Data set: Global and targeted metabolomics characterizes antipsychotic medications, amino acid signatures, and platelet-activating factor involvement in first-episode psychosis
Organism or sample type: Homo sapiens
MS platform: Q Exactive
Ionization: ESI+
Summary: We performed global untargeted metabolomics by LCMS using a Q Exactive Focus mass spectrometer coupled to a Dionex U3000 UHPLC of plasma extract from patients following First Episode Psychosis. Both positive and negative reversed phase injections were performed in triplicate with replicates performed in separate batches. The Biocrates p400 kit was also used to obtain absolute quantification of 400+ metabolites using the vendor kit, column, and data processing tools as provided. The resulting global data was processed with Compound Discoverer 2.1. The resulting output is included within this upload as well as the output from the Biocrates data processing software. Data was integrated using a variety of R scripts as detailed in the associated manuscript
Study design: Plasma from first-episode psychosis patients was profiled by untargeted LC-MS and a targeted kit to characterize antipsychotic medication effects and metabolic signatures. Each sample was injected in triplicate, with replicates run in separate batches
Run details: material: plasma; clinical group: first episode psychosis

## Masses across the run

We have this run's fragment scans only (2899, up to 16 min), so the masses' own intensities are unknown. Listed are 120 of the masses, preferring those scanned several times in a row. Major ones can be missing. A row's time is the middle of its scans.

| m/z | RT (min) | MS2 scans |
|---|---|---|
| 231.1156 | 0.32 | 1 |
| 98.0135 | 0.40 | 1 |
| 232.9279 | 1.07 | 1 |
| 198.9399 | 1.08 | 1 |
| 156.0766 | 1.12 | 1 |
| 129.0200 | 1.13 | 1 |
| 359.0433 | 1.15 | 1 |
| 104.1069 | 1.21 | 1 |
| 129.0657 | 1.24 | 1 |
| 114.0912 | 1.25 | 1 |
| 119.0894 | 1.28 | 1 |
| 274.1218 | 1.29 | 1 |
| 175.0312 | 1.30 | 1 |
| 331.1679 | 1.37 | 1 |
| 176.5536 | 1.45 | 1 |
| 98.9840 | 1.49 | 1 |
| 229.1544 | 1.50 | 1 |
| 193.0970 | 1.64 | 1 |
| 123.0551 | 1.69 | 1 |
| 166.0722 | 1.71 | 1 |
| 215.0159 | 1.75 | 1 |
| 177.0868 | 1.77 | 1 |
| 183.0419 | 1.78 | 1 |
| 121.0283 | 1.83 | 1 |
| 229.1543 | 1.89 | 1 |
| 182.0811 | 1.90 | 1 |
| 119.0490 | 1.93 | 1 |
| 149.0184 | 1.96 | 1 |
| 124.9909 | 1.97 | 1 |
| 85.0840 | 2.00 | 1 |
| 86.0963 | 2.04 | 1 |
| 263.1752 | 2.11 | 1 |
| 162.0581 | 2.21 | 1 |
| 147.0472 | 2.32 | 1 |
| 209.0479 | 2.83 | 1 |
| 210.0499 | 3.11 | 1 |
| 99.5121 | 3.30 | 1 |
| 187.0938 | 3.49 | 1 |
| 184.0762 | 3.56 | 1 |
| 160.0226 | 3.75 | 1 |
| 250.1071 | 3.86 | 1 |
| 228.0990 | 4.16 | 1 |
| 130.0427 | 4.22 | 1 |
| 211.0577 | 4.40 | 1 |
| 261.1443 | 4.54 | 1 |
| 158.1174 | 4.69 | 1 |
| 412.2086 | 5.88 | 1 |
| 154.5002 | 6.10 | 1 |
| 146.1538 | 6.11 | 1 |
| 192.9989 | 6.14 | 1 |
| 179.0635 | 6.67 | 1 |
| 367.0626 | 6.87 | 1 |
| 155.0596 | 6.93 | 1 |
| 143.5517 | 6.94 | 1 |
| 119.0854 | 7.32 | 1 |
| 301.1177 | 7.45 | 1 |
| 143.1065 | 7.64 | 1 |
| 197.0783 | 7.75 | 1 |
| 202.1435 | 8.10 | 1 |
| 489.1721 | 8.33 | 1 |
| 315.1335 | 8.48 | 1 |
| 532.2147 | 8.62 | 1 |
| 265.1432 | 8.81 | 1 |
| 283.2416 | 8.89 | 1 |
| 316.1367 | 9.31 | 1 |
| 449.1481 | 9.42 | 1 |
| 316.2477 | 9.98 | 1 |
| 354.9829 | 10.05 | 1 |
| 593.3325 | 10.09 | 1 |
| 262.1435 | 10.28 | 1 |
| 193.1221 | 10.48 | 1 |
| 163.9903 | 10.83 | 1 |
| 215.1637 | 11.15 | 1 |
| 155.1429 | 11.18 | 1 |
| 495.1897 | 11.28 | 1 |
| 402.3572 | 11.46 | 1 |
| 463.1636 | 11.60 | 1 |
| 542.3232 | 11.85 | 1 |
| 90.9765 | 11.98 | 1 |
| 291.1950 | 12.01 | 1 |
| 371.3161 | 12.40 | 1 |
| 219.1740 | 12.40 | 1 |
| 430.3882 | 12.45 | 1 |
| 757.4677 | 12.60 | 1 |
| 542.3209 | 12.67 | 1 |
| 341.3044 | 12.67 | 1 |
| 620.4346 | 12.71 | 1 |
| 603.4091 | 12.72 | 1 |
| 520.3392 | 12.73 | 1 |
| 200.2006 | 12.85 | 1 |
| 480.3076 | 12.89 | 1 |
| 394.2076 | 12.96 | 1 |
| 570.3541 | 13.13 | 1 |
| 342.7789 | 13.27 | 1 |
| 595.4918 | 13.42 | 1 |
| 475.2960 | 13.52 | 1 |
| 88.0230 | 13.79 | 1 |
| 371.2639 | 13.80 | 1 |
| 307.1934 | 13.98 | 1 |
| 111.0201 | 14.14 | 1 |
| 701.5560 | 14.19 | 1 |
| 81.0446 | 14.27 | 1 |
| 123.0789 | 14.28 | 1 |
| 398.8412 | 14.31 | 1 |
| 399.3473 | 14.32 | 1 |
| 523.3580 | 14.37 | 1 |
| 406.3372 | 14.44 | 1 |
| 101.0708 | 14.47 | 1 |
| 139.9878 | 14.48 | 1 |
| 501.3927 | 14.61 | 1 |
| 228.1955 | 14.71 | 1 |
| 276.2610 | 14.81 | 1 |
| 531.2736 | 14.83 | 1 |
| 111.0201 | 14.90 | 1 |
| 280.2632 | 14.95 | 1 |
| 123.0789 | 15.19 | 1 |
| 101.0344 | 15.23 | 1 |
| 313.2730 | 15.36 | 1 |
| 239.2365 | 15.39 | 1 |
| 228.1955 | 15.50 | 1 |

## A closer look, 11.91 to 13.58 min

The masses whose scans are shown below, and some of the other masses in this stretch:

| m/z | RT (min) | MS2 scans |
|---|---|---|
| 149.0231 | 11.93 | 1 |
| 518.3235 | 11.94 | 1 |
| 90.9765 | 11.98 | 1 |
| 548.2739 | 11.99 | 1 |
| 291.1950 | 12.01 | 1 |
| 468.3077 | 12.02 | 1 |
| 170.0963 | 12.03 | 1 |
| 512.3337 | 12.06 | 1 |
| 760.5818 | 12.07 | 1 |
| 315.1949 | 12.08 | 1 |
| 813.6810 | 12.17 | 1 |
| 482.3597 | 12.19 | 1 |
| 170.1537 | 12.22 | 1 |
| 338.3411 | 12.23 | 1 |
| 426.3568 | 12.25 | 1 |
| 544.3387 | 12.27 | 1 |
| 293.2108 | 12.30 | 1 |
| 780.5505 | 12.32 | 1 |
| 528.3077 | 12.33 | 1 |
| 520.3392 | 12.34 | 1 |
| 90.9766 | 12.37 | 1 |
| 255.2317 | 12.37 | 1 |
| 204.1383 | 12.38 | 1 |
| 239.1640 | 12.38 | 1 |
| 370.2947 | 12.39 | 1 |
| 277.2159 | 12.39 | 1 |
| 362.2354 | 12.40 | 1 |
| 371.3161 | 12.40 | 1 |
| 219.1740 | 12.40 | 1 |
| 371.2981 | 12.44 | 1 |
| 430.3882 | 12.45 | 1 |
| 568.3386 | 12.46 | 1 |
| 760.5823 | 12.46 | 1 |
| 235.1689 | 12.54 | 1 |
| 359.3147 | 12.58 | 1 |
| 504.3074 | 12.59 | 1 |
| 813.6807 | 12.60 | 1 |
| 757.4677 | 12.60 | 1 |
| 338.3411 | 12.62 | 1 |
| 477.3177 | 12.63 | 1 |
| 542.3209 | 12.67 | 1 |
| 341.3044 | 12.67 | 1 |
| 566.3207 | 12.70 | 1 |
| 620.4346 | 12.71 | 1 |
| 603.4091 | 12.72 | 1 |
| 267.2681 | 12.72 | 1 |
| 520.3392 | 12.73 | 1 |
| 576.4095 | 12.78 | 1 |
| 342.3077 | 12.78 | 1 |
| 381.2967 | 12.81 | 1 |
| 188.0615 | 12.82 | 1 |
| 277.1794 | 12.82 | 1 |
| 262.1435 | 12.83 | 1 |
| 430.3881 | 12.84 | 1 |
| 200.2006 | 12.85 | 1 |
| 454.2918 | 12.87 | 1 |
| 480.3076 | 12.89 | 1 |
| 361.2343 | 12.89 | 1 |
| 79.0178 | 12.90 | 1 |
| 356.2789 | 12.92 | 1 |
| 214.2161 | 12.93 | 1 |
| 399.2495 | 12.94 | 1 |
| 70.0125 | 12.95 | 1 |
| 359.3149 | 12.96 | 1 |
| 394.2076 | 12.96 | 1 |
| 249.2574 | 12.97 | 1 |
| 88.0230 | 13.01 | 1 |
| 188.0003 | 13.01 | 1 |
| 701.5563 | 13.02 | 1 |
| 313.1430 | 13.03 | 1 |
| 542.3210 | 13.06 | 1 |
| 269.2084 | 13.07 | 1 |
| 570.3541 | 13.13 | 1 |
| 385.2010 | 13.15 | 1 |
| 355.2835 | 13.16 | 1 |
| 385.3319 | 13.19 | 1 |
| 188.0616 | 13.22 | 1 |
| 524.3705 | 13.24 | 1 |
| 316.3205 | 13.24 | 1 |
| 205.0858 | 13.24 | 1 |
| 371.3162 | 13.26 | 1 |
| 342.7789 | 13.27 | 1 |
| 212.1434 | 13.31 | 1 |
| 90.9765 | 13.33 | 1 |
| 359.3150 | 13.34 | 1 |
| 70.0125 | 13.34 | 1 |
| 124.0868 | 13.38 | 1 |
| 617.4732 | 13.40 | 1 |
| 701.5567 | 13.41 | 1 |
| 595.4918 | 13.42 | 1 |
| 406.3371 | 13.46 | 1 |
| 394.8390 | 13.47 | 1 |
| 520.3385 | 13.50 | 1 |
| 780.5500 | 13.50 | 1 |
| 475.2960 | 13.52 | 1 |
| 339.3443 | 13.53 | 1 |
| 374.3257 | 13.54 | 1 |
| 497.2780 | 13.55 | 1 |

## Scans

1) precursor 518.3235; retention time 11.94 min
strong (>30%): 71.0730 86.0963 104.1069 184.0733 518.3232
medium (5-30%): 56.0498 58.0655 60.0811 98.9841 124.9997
Fragments are those of a lysophosphatidylcholine. Mass fits LPC 18:3, C26H48NO7P, as [M+H]+. Double-bond position and branching are not determined.
Peaks:
- 518.3232 C26H49NO7P+ (precursor)
- 184.0733 C5H15NO4P+
- 124.9997 C2H6O4P+
- 104.1069 C5H14NO+
- 98.9841 H4O4P+
- 86.0963 C5H12N+
- 60.0811 C3H10N+
- 58.0655 C3H8N+
- 56.0498 C3H6N+

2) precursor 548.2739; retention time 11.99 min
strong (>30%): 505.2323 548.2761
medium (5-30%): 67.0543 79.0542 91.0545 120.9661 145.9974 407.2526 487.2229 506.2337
Composition C27H44NNaO7P+; not identified further. Class: Glycerophospholipids.
Peaks:
- 548.2761 C27H44NNaO7P+ (precursor)
- 505.2323 C25H39NaO7P+
- 487.2229 C25H37NaO6P+
- 145.9974 C2H6NNaO3P+
- 91.0545 C7H7+
- 79.0542 C6H7+
- 67.0543 C5H7+

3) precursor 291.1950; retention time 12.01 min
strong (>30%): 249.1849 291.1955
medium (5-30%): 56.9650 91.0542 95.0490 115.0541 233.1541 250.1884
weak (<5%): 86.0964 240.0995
Composition C18H27O3+; not identified further.
Peaks:
- 291.1955 C18H27O3+ (precursor)
- 249.1849 C16H25O2+
- 233.1541 C15H21O2+
- 115.0541 C9H7+
- 95.0490 C6H7O+
- 91.0542 C7H7+
Possible structures for C18H26O3 [M+H]+ (probability):
- 1-(3,5-ditert-butyl-4-hydroxyphenyl)butane-1,3-dione, CC(=O)CC(=O)c1cc(C(C)(C)C)c(O)c(C(C)(C)C)c1 18%
- prop-2-enyl 3,5-ditert-butyl-4-hydroxybenzoate, C=CCOC(=O)c1cc(C(C)(C)C)c(O)c(C(C)(C)C)c1 4%
- CC(=O)Oc1c(C(C)(C)C)cc(C(C)=O)cc1C(C)(C)C (in silico) 3%
- something else 75%

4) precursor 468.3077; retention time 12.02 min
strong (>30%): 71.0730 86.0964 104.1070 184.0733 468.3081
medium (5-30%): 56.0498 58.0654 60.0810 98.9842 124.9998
[M+H]+ of LPC 14:0, C22H46NO7P (rule-based lipid annotation).
Peaks:
- 468.3081 C22H47NO7P+ (precursor)
- 184.0733 C5H15NO4P+
- 124.9998 C2H6O4P+
- 104.1070 C5H14NO+
- 98.9842 H4O4P+
- 86.0964 C5H12N+
- 60.0810 C3H10N+
- 58.0654 C3H8N+
- 56.0498 C3H6N+

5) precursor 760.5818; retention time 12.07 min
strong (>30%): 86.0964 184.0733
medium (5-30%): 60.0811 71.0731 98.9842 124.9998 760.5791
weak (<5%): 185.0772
[M+H]+ of PC 34:1, C42H82NO8P (rule-based lipid annotation).
Peaks:
- 760.5791 C42H83NO8P+ (precursor)
- 184.0733 C5H15NO4P+
- 124.9998 C2H6O4P+
- 98.9842 H4O4P+
- 86.0964 C5H12N+
- 60.0811 C3H10N+

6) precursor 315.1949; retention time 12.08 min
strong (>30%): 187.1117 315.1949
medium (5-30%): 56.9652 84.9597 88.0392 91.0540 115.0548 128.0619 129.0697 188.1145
Composition C20H27O3+; not identified further.
Peaks:
- 315.1949 C20H27O3+ (precursor)
- 187.1117 C13H15O+
- 129.0697 C10H9+
- 128.0619 C10H8+•
- 115.0548 C9H7+
- 91.0540 C7H7+
Possible structures for C20H26O3 [M+H]+ (probability):
- CC(C)c1ccc2c(c1)C(=O)CC1C(C)(C(=O)O)CCCC21C 10%
- something else 90%

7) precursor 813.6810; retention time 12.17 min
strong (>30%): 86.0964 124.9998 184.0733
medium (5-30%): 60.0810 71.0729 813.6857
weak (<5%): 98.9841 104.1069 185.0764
Fragments are those of a sphingomyelin. Mass fits SM 42:2;O2, C47H93N2O6P, as [M+H]+.
Peaks:
- 813.6857 C47H94N2O6P+ (precursor)
- 184.0733 C5H15NO4P+
- 124.9998 C2H6O4P+
- 98.9841 H4O4P+
- 86.0964 C5H12N+
- 60.0810 C3H10N+

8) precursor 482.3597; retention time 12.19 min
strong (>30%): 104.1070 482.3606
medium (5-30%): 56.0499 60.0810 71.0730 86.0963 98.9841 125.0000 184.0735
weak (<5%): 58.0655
[M+H]+ of LPC O-16:0, C24H52NO6P; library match, given at the level the spectrum supports. Class: ether lysophosphatidylcholine.
Peaks:
- 482.3606 C24H53NO6P+ (precursor)
- 184.0735 C5H15NO4P+
- 125.0000 C2H6O4P+
- 104.1070 C5H14NO+
- 98.9841 H4O4P+
- 86.0963 C5H12N+
- 60.0810 C3H10N+
- 58.0655 C3H8N+
- 56.0499 C3H6N+

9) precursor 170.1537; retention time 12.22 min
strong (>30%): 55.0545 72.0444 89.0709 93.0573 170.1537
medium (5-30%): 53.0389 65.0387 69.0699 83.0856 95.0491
Composition C10H20NO+; not identified further.
Peaks:
- 170.1537 C10H20NO+ (precursor)
- 83.0856 C6H11+
- 72.0444 C3H6NO+
- 69.0699 C5H9+
- 65.0387 C5H5+
- 55.0545 C4H7+
- 53.0389 C4H5+

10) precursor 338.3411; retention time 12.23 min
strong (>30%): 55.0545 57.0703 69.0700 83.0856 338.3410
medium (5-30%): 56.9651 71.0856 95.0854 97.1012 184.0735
Level 3: C22H43NO | [M+H]+ | FA 22:1 amide or isomer. (fatty acid amide).
Peaks:
- 338.3410 C22H44NO+ (precursor)
- 97.1012 C7H13+
- 95.0854 C7H11+
- 83.0856 C6H11+
- 71.0856 C5H11+
- 69.0700 C5H9+
- 57.0703 C4H9+
- 55.0545 C4H7+

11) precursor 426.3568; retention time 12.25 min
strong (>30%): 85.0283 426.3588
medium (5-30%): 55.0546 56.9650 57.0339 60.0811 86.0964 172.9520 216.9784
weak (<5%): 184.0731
[M+H]+ of C25H47NO4. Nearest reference: CAR 18:1; the fit is partial. Compound class: acylcarnitine.
Peaks:
- 426.3588 C25H48NO4+ (precursor)
- 85.0283 C4H5O2+
- 60.0811 C3H10N+
- 57.0339 C3H5O+
- 55.0546 C4H7+

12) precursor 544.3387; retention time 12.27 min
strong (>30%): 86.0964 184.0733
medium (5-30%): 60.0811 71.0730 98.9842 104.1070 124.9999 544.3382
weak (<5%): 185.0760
Fragments are those of a lysophosphatidylcholine. Mass fits LPC 20:4, C28H50NO7P, as [M+H]+.
Peaks:
- 544.3382 C28H51NO7P+ (precursor)
- 184.0733 C5H15NO4P+
- 124.9999 C2H6O4P+
- 104.1070 C5H14NO+
- 98.9842 H4O4P+
- 86.0964 C5H12N+
- 60.0811 C3H10N+

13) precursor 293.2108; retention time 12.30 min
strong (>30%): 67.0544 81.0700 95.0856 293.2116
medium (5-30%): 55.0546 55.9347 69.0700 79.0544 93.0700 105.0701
Composition C18H29O3+; not identified further.
Peaks:
- 293.2116 C18H29O3+ (precursor)
- 105.0701 C8H9+
- 95.0856 C7H11+
- 93.0700 C7H9+
- 81.0700 C6H9+
- 79.0544 C6H7+
- 69.0700 C5H9+
- 67.0544 C5H7+
- 55.0546 C4H7+

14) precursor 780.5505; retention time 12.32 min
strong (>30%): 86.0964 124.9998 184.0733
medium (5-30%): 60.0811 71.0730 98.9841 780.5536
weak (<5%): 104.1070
phosphatidylcholine; PC 36:5; C44H78NO8P; [M+H]+. Only the total of carbons and double bonds is known.
Peaks:
- 780.5536 C44H79NO8P+ (precursor)
- 184.0733 C5H15NO4P+
- 124.9998 C2H6O4P+
- 98.9841 H4O4P+
- 86.0964 C5H12N+
- 60.0811 C3H10N+

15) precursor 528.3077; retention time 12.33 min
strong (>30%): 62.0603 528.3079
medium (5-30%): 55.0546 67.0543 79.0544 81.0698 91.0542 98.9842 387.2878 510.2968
Level 3: LPE 22:5 | C27H46NO7P | [M+H]+.
Peaks:
- 528.3079 C27H47NO7P+ (precursor)
- 510.2968 C27H45NO6P+
- 387.2878 C25H39O3+
- 98.9842 H4O4P+
- 91.0542 C7H7+
- 81.0698 C6H9+
- 79.0544 C6H7+
- 67.0543 C5H7+
- 62.0603 C2H8NO+
- 55.0546 C4H7+

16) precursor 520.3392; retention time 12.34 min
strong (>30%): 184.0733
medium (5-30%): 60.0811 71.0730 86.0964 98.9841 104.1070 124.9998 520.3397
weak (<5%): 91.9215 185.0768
Lipid: LPC 18:2 (C26H50NO7P, [M+H]+).
Peaks:
- 520.3397 C26H51NO7P+ (precursor)
- 184.0733 C5H15NO4P+
- 124.9998 C2H6O4P+
- 104.1070 C5H14NO+
- 98.9841 H4O4P+
- 86.0964 C5H12N+
- 60.0811 C3H10N+

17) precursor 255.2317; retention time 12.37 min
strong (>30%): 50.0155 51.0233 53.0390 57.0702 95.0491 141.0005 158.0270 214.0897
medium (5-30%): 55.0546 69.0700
Composition C16H31O2+; not identified further.
Peaks:
- 95.0491 C6H7O+
- 69.0700 C5H9+
- 57.0702 C4H9+
- 55.0546 C4H7+
- 53.0390 C4H5+
- 51.0233 C4H3+
- 50.0155 C4H2+•

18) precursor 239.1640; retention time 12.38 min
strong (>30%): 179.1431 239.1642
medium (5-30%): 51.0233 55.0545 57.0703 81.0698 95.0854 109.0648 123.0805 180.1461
Composition C14H23O3+; not identified further.
Peaks:
- 239.1642 C14H23O3+ (precursor)
- 179.1431 C12H19O+
- 123.0805 C8H11O+
- 109.0648 C7H9O+
- 95.0854 C7H11+
- 81.0698 C6H9+
- 57.0703 C4H9+
- 55.0545 C4H7+
- 51.0233 C4H3+

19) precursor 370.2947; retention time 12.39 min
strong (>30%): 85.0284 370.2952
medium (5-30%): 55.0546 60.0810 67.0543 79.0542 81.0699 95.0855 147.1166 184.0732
Composition C21H40NO4+; not identified further. Class: Fatty Acyls.
Peaks:
- 370.2952 C21H40NO4+ (precursor)
- 147.1166 C11H15+
- 95.0855 C7H11+
- 85.0284 C4H5O2+
- 81.0699 C6H9+
- 79.0542 C6H7+
- 67.0543 C5H7+
- 60.0810 C3H10N+
- 55.0546 C4H7+

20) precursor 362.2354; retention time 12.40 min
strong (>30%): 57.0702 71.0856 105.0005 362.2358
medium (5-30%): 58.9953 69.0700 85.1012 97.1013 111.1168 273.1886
Composition C18H36NO4S+; not identified further. Class: Carboxylic acids and derivatives.
Peaks:
- 362.2358 C18H36NO4S+ (precursor)
- 273.1886 C15H29O2S+
- 111.1168 C8H15+
- 105.0005 C3H5O2S+
- 97.1013 C7H13+
- 85.1012 C6H13+
- 71.0856 C5H11+
- 69.0700 C5H9+
- 58.9953 C2H3S+
- 57.0702 C4H9+

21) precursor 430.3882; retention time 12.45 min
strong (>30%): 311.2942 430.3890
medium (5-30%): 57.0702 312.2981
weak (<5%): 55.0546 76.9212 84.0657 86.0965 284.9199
Best ion formula, uncertain: C25H52NO4+.
Peaks:
- 430.3890 C25H52NO4+ (precursor)
- 311.2942 C20H39O2+
- 57.0702 C4H9+
Possible structures for C25H52NO4 [M]+ (probability):
- bis(2-hydroxyethyl)-methyl-(2-octadecanoyloxyethyl)azanium, CCCCCCCCCCCCCCCCCC(=O)OCC[N+](C)(CCO)CCO 45%
- something else 55%

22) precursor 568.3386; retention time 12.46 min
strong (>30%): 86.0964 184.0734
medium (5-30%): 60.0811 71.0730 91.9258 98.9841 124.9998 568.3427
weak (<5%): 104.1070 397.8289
LPC 22:6, C30H50NO7P, [M+H]+; lysophosphatidylcholine by its class-specific fragments. The chain is known only by its carbons and double bonds.
Peaks:
- 568.3427 C30H51NO7P+ (precursor)
- 184.0734 C5H15NO4P+
- 124.9998 C2H6O4P+
- 104.1070 C5H14NO+
- 98.9841 H4O4P+
- 86.0964 C5H12N+
- 60.0811 C3H10N+

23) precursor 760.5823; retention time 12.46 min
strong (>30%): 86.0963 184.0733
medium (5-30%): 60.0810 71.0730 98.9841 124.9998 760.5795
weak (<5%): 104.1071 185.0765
phosphatidylcholine; PC 34:1; C42H82NO8P; [M+H]+.
Peaks:
- 760.5795 C42H83NO8P+ (precursor)
- 184.0733 C5H15NO4P+
- 124.9998 C2H6O4P+
- 98.9841 H4O4P+
- 86.0963 C5H12N+
- 60.0810 C3H10N+

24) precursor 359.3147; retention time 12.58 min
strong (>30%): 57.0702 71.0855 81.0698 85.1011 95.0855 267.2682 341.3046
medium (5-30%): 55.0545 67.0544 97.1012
C21H42O4, seen as [M+H]+: MG 18:0. Class: monoacylglycerol.
Peaks:
- 341.3046 C21H41O3+
- 267.2682 C18H35O+
- 97.1012 C7H13+
- 95.0855 C7H11+
- 85.1011 C6H13+
- 81.0698 C6H9+
- 71.0855 C5H11+
- 67.0544 C5H7+
- 57.0702 C4H9+
- 55.0545 C4H7+

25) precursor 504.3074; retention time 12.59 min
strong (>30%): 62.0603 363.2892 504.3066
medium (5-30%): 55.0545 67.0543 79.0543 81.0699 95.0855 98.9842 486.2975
[M+H]+ of LPE 20:3, C25H46NO7P (rule-based lipid annotation).
Peaks:
- 504.3066 C25H47NO7P+ (precursor)
- 486.2975 C25H45NO6P+
- 363.2892 C23H39O3+
- 98.9842 H4O4P+
- 95.0855 C7H11+
- 81.0699 C6H9+
- 79.0543 C6H7+
- 67.0543 C5H7+
- 62.0603 C2H8NO+
- 55.0545 C4H7+

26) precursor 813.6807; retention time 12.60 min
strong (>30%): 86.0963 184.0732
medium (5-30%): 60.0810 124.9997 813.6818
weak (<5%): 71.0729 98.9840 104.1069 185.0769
Fragments are those of a sphingomyelin. Mass fits SM 42:2;O2, C47H93N2O6P, as [M+H]+.
Peaks:
- 813.6818 C47H94N2O6P+ (precursor)
- 184.0732 C5H15NO4P+
- 124.9997 C2H6O4P+
- 86.0963 C5H12N+
- 60.0810 C3H10N+

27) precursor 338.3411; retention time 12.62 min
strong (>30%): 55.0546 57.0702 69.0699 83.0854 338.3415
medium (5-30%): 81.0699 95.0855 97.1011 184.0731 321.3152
[M+H]+ of C22H43NO. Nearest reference: FA 22:1 amide; the fit is partial. The chain is known only by its carbons and double bonds. Compound class: fatty acid amide.
Peaks:
- 338.3415 C22H44NO+ (precursor)
- 321.3152 C22H41O+
- 97.1011 C7H13+
- 95.0855 C7H11+
- 83.0854 C6H11+
- 81.0699 C6H9+
- 69.0699 C5H9+
- 57.0702 C4H9+
- 55.0546 C4H7+

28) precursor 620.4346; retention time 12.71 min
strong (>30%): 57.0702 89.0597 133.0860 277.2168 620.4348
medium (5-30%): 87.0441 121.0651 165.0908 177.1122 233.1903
Level 3: related to the [M+NH4]+ ion of Nonoxynol-9, CCCCCCCCCc1ccc(OCCOCCOCCOCCOCCOCCOCCOCCOCCO)cc1, with -CH2 (-14.0157 Da). Formula C32H58O10, [M+NH4]+. Probably one CH2 fewer (demethylated form or lower homolog); the site is not known. The formula is firmer than the structure.
Peaks:
- 620.4348 C32H62NO10+ (precursor)
- 277.2168 C18H29O2+
- 233.1903 C16H25O+
- 177.1122 C8H17O4+
- 165.0908 C10H13O2+
- 133.0860 C6H13O3+
- 121.0651 C8H9O+
- 89.0597 C4H9O2+
- 87.0441 C4H7O2+
- 57.0702 C4H9+

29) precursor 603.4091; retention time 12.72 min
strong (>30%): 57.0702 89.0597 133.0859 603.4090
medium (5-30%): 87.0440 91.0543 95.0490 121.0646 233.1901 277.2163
Comes out with scan 28, and the two masses fit one molecule, C32H58O10, as [M+NH4]+ there and [M+H]+ here. Tentatively Igepal CA, CC(C)(C)CC(C)(C)c1ccc(OCCOCCOCCOCCOCCOCCOCCOCCOCCO)cc1 (C32H58O10, [M+H]+). Class: Benzene and substituted derivatives.
Peaks:
- 603.4090 C32H59O10+ (precursor)
- 277.2163 C18H29O2+
- 233.1901 C16H25O+
- 133.0859 C6H13O3+
- 121.0646 C8H9O+
- 95.0490 C6H7O+
- 91.0543 C7H7+
- 89.0597 C4H9O2+
- 87.0440 C4H7O2+
- 57.0702 C4H9+
Possible structures for C32H58O10 [M+H]+ (probability):
- Igepal CA, CC(C)(C)CC(C)(C)c1ccc(OCCOCCOCCOCCOCCOCCOCCOCCOCCO)cc1 56%
- something else 44%

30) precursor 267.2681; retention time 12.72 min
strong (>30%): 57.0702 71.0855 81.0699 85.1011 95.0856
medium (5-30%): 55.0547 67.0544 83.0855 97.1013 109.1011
Composition C18H35O+; not identified further. Class: Fatty Acyls.
Peaks:
- 109.1011 C8H13+
- 97.1013 C7H13+
- 95.0856 C7H11+
- 85.1011 C6H13+
- 83.0855 C6H11+
- 81.0699 C6H9+
- 71.0855 C5H11+
- 67.0544 C5H7+
- 57.0702 C4H9+
- 55.0547 C4H7+

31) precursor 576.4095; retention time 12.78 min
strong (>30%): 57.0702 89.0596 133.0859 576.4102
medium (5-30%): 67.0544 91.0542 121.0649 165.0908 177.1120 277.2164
Composition C30H58NO9+; not identified further.
Peaks:
- 576.4102 C30H58NO9+ (precursor)
- 277.2164 C18H29O2+
- 177.1120 C8H17O4+
- 165.0908 C10H13O2+
- 133.0859 C6H13O3+
- 121.0649 C8H9O+
- 91.0542 C7H7+
- 89.0596 C4H9O2+
- 67.0544 C5H7+
- 57.0702 C4H9+

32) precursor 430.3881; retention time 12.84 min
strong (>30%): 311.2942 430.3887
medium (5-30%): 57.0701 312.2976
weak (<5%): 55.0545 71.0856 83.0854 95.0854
Composition C25H52NO4+; not identified further. Class: Fatty Acyls.
Peaks:
- 430.3887 C25H52NO4+ (precursor)
- 311.2942 C20H39O2+
- 57.0701 C4H9+
- 55.0545 C4H7+
Possible structures for C25H52NO4 [M]+ (probability):
- bis(2-hydroxyethyl)-methyl-(2-octadecanoyloxyethyl)azanium, CCCCCCCCCCCCCCCCCC(=O)OCC[N+](C)(CCO)CCO 36%
- something else 64%

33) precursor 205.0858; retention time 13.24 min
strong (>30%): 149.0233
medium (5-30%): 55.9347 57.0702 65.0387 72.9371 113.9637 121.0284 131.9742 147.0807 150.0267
Composition C12H13O3+; not identified further. Class: Benzene and substituted derivatives.
Peaks:
- 149.0233 C8H5O3+
- 147.0807 C10H11O+
- 121.0284 C7H5O2+
- 65.0387 C5H5+
- 57.0702 C4H9+

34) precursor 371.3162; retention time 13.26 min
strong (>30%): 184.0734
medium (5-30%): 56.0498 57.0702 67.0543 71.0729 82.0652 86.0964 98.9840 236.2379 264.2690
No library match. No formula scored well. By mass alone: 86.0964 C5H12N+, 82.0652 C5H8N+, 67.0543 C5H7+, 57.0702 C4H9+, 56.0498 C3H6N+.

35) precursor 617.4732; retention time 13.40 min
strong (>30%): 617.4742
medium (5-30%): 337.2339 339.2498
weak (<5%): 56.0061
Best ion formula, uncertain: C36H66NaO6+.
Peaks:
- 617.4742 C36H66NaO6+ (precursor)
- 339.2498 C18H36NaO4+
- 337.2339 C18H34NaO4+

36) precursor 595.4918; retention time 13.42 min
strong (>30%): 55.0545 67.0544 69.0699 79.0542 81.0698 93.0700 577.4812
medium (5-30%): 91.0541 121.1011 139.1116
Best ion formula, uncertain: C36H67O6+.
Peaks:
- 577.4812 C36H65O5+
- 139.1116 C9H15O+
- 121.1011 C9H13+
- 93.0700 C7H9+
- 91.0541 C7H7+
- 81.0698 C6H9+
- 79.0542 C6H7+
- 69.0699 C5H9+
- 67.0544 C5H7+
- 55.0545 C4H7+

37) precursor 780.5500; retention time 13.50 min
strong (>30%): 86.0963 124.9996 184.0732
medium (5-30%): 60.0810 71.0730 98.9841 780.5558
Lipid: PC 36:5 (C44H78NO8P, [M+H]+). Only the total of carbons and double bonds is known.
Peaks:
- 780.5558 C44H79NO8P+ (precursor)
- 184.0732 C5H15NO4P+
- 124.9996 C2H6O4P+
- 98.9841 H4O4P+
- 86.0963 C5H12N+
- 60.0810 C3H10N+

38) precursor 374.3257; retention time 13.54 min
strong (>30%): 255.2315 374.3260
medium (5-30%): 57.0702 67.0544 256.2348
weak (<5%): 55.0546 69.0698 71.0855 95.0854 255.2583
[M]+ of C21H44NO4; a weak lead is bis(2-hydroxyethyl)-methyl-(2-tetradecanoyloxyethyl)azanium, CCCCCCCCCCCCCC(=O)OCC[N+](C)(CCO)CCO or something close to it.
Peaks:
- 374.3260 C21H44NO4+ (precursor)
- 255.2315 C16H31O2+
- 71.0855 C5H11+
- 67.0544 C5H7+
- 57.0702 C4H9+

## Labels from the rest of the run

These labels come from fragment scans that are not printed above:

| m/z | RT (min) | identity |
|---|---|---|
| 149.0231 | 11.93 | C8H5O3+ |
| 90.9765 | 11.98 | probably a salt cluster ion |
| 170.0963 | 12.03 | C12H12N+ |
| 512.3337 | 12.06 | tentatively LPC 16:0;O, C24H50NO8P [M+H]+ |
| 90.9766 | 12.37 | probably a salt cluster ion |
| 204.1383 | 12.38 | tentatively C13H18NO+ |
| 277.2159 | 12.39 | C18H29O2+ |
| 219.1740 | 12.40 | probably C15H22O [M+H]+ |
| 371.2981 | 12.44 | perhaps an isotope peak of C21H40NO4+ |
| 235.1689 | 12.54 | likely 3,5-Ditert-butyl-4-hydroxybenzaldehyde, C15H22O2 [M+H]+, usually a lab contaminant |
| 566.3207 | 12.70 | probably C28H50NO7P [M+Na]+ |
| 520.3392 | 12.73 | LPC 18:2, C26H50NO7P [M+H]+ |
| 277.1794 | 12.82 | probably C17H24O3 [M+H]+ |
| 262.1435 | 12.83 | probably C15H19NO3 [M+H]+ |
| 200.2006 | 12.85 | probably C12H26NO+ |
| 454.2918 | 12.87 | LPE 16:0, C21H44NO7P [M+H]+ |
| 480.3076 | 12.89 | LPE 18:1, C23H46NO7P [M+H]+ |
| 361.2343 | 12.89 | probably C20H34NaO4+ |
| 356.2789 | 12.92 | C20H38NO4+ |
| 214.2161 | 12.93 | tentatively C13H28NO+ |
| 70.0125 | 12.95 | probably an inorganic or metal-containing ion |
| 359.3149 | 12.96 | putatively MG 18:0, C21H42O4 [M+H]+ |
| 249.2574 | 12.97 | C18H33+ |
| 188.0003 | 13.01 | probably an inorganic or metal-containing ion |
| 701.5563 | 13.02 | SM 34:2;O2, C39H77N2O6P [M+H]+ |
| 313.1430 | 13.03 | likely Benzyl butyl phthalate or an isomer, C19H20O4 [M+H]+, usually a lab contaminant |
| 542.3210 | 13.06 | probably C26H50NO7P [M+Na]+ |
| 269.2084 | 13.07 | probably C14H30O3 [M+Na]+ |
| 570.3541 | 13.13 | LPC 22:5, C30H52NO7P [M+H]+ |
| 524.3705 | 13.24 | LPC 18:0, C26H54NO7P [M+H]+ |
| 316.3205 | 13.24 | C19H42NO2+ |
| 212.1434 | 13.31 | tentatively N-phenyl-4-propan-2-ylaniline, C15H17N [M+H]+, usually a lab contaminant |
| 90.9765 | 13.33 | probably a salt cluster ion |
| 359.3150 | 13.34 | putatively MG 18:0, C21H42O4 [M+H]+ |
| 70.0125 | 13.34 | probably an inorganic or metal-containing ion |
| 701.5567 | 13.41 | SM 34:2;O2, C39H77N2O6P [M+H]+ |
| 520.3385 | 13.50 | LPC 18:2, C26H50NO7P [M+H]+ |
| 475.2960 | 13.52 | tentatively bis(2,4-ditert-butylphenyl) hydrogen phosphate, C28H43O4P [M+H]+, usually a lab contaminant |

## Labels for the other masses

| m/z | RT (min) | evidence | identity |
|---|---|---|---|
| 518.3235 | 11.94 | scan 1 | LPC 18:3, C26H48NO7P [M+H]+ |
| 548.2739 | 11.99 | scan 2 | C27H44NNaO7P+ |
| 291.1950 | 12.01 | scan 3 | C18H27O3+ |
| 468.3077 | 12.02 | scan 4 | LPC 14:0, C22H46NO7P [M+H]+ |
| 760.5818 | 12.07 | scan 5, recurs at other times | PC 34:1, C42H82NO8P [M+H]+ (perhaps background, or a peak's tail) |
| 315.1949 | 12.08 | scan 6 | C20H27O3+ |
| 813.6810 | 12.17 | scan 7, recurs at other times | SM 42:2;O2, C47H93N2O6P [M+H]+ (perhaps background, or a peak's tail) |
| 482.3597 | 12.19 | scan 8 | putatively LPC O-16:0, C24H52NO6P [M+H]+ |
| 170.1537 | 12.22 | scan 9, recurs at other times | C10H20NO+ (perhaps background, or a peak's tail) |
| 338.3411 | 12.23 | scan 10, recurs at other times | tentatively FA 22:1 amide or an isomer, C22H43NO [M+H]+, usually a lab contaminant (perhaps background, or a peak's tail) |
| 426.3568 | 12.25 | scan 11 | tentatively CAR 18:1 or an isomer, C25H47NO4 [M+H]+ |
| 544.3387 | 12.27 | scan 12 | LPC 20:4, C28H50NO7P [M+H]+ |
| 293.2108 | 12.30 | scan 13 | C18H29O3+ |
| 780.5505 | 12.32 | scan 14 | PC 36:5, C44H78NO8P [M+H]+ |
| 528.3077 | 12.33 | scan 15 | LPE 22:5, C27H46NO7P [M+H]+ |
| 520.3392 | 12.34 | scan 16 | LPC 18:2, C26H50NO7P [M+H]+ |
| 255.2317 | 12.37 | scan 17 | C16H31O2+ |
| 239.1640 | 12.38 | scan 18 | C14H23O3+ |
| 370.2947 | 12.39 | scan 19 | C21H40NO4+ |
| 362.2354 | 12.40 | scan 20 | C18H36NO4S+ |
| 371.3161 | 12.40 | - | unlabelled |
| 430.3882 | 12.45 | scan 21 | tentatively C25H52NO4+ |
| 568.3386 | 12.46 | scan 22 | LPC 22:6, C30H50NO7P [M+H]+ |
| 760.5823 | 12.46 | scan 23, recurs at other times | PC 34:1, C42H82NO8P [M+H]+ (perhaps background, or a peak's tail) |
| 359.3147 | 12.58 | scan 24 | putatively MG 18:0, C21H42O4 [M+H]+ |
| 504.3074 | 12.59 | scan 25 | LPE 20:3, C25H46NO7P [M+H]+ |
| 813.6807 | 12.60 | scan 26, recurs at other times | SM 42:2;O2, C47H93N2O6P [M+H]+ (perhaps background, or a peak's tail) |
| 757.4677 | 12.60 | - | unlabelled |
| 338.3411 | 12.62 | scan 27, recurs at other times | tentatively FA 22:1 amide or an isomer, C22H43NO [M+H]+, usually a lab contaminant (perhaps background, or a peak's tail) |
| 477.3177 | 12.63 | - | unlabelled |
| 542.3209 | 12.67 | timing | probably [M+Na]+ of the molecule that gives 520.3392 (LPC 18:2) |
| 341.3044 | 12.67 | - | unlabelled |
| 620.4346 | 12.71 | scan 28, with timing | probably [M+NH4]+ of the molecule that gives 603.4091 (tentatively Igepal CA), usually a lab contaminant |
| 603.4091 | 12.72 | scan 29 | tentatively Igepal CA, C32H58O10 [M+H]+, usually a lab contaminant |
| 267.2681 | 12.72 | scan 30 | C18H35O+ |
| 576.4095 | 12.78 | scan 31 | C30H58NO9+ |
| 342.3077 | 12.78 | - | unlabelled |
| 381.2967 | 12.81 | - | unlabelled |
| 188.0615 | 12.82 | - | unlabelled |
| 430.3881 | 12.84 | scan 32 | C25H52NO4+ |
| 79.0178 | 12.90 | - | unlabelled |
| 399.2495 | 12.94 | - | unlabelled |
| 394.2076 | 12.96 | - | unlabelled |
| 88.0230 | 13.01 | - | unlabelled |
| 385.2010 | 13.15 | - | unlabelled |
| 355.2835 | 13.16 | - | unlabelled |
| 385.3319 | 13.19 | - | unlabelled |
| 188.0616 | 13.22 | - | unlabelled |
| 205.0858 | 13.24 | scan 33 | C12H13O3+ |
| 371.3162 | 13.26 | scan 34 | unlabelled |
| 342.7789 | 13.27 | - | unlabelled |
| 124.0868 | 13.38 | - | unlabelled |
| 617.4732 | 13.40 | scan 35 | tentatively C36H66NaO6+ |
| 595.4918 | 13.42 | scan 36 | tentatively C36H67O6+ |
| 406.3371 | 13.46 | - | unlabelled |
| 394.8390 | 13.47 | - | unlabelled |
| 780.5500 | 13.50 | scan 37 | PC 36:5, C44H78NO8P [M+H]+ |
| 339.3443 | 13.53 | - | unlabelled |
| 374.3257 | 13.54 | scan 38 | tentatively bis(2-hydroxyethyl)-methyl-(2-tetradecanoyloxyethyl)azanium or an isomer, C21H44NO4 [M]+, usually a lab contaminant |
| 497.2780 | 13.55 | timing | probably [M+Na]+ of the molecule that gives 475.2960 (C28H43O4P), usually a lab contaminant |

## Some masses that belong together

- At 12.72 min, 2 masses probably come from one molecule, tentatively Igepal CA (C32H58O10), usually a lab contaminant: 603.4091 [M+H]+ and 620.4346 [M+NH4]+.
- At 12.73 min, 2 masses probably come from one molecule, LPC 18:2 (C26H50NO7P): 520.3392 [M+H]+ and 542.3209 [M+Na]+.
- At 13.52 min, 2 masses probably come from one molecule, tentatively bis(2,4-ditert-butylphenyl) hydrogen phosphate (C28H43O4P), usually a lab contaminant: 475.2960 [M+H]+ and 497.2780 [M+Na]+.